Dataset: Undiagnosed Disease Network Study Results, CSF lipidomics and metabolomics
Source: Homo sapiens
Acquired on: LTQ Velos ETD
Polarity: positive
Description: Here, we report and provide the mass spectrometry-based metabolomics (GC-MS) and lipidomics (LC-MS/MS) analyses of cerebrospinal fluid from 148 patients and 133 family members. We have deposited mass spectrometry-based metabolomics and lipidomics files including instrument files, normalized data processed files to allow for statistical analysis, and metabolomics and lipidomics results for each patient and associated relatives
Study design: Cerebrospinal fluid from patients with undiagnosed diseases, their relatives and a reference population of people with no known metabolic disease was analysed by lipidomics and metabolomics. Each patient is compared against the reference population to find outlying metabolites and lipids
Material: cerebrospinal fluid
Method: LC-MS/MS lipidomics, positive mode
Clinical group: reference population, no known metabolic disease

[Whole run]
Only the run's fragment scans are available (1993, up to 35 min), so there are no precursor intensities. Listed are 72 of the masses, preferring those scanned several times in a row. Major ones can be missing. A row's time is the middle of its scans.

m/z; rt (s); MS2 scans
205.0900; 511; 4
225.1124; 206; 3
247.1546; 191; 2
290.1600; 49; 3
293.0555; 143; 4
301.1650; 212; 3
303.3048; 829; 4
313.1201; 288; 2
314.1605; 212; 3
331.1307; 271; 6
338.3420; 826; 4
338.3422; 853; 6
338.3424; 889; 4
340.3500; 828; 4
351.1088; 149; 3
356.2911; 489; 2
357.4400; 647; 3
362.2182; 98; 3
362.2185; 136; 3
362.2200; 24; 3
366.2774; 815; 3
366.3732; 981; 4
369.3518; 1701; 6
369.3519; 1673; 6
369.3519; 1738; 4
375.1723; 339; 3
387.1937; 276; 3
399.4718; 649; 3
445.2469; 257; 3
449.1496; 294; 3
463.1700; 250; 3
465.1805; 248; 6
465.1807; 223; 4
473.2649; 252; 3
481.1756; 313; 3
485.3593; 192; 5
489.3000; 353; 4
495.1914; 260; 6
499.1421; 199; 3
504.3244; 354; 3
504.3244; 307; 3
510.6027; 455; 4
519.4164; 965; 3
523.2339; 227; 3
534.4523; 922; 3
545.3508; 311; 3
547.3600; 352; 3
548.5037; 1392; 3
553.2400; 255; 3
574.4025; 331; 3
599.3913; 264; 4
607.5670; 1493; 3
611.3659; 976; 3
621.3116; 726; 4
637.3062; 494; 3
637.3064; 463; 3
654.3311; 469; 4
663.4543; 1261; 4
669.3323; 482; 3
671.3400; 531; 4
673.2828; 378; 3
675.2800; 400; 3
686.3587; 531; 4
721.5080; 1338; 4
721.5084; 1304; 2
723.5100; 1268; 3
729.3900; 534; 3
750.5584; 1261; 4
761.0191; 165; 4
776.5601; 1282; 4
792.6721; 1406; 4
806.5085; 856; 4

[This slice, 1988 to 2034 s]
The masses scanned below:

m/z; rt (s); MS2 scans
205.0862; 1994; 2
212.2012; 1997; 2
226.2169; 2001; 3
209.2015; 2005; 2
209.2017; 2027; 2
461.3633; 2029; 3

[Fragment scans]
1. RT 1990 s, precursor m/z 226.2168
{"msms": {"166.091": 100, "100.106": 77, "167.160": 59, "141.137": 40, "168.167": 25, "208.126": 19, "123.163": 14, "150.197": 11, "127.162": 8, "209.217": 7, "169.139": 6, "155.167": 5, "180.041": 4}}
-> Tentative composition C14H28NO+. A better scan would help confirm this. Much of the strong signal is not assigned to this ion.

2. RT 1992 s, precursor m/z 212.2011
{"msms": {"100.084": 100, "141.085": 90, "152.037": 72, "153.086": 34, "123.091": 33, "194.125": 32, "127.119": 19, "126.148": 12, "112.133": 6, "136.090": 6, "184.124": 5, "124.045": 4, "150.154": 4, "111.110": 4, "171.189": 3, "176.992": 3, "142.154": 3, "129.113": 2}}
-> Tentative composition C13H26NO+. Much of the strong signal is not assigned to this ion.

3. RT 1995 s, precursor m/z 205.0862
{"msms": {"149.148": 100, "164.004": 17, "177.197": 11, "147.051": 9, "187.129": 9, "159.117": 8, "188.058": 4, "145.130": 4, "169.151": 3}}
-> Tentative composition C12H13O3+. A better scan would help confirm this. Much of the strong signal is not assigned to this ion.

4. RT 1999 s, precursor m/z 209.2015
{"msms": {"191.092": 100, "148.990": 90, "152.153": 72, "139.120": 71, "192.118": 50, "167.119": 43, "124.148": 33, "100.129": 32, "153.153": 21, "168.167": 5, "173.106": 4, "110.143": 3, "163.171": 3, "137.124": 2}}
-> Tentative composition C13H25N2+. A better scan would help confirm this.

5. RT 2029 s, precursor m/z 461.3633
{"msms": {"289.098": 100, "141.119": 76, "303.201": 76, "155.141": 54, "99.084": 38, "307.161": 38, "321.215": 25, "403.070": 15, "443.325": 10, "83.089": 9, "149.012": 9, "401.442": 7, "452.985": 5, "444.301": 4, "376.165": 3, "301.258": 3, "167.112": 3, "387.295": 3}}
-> Tentative composition C29H49O4+. This ion alone may not settle the call. Much of the strong signal is not assigned to this ion.

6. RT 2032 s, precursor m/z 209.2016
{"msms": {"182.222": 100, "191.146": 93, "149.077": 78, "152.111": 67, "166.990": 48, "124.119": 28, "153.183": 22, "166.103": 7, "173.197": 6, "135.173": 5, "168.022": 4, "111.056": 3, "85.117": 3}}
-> Reads as siloxane background ion. A better scan would help confirm this. (p = 0.93)

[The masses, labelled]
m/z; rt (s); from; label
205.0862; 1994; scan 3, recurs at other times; tentatively C12H13O3+ (the spectrum may be mixed) (perhaps background, or a peak's tail)
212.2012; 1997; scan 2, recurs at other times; tentatively C13H26NO+ (the spectrum may be mixed) (perhaps background, or a peak's tail)
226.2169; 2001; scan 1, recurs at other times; tentatively C14H28NO+ (the spectrum may be mixed) (perhaps background, or a peak's tail)
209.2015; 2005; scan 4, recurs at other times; tentatively C13H25N2+ (perhaps background, or a peak's tail)
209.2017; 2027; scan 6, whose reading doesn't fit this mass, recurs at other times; unlabelled (perhaps background, or a peak's tail)
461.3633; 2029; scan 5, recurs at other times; tentatively C29H49O4+ (the spectrum may be mixed) (perhaps background, or a peak's tail)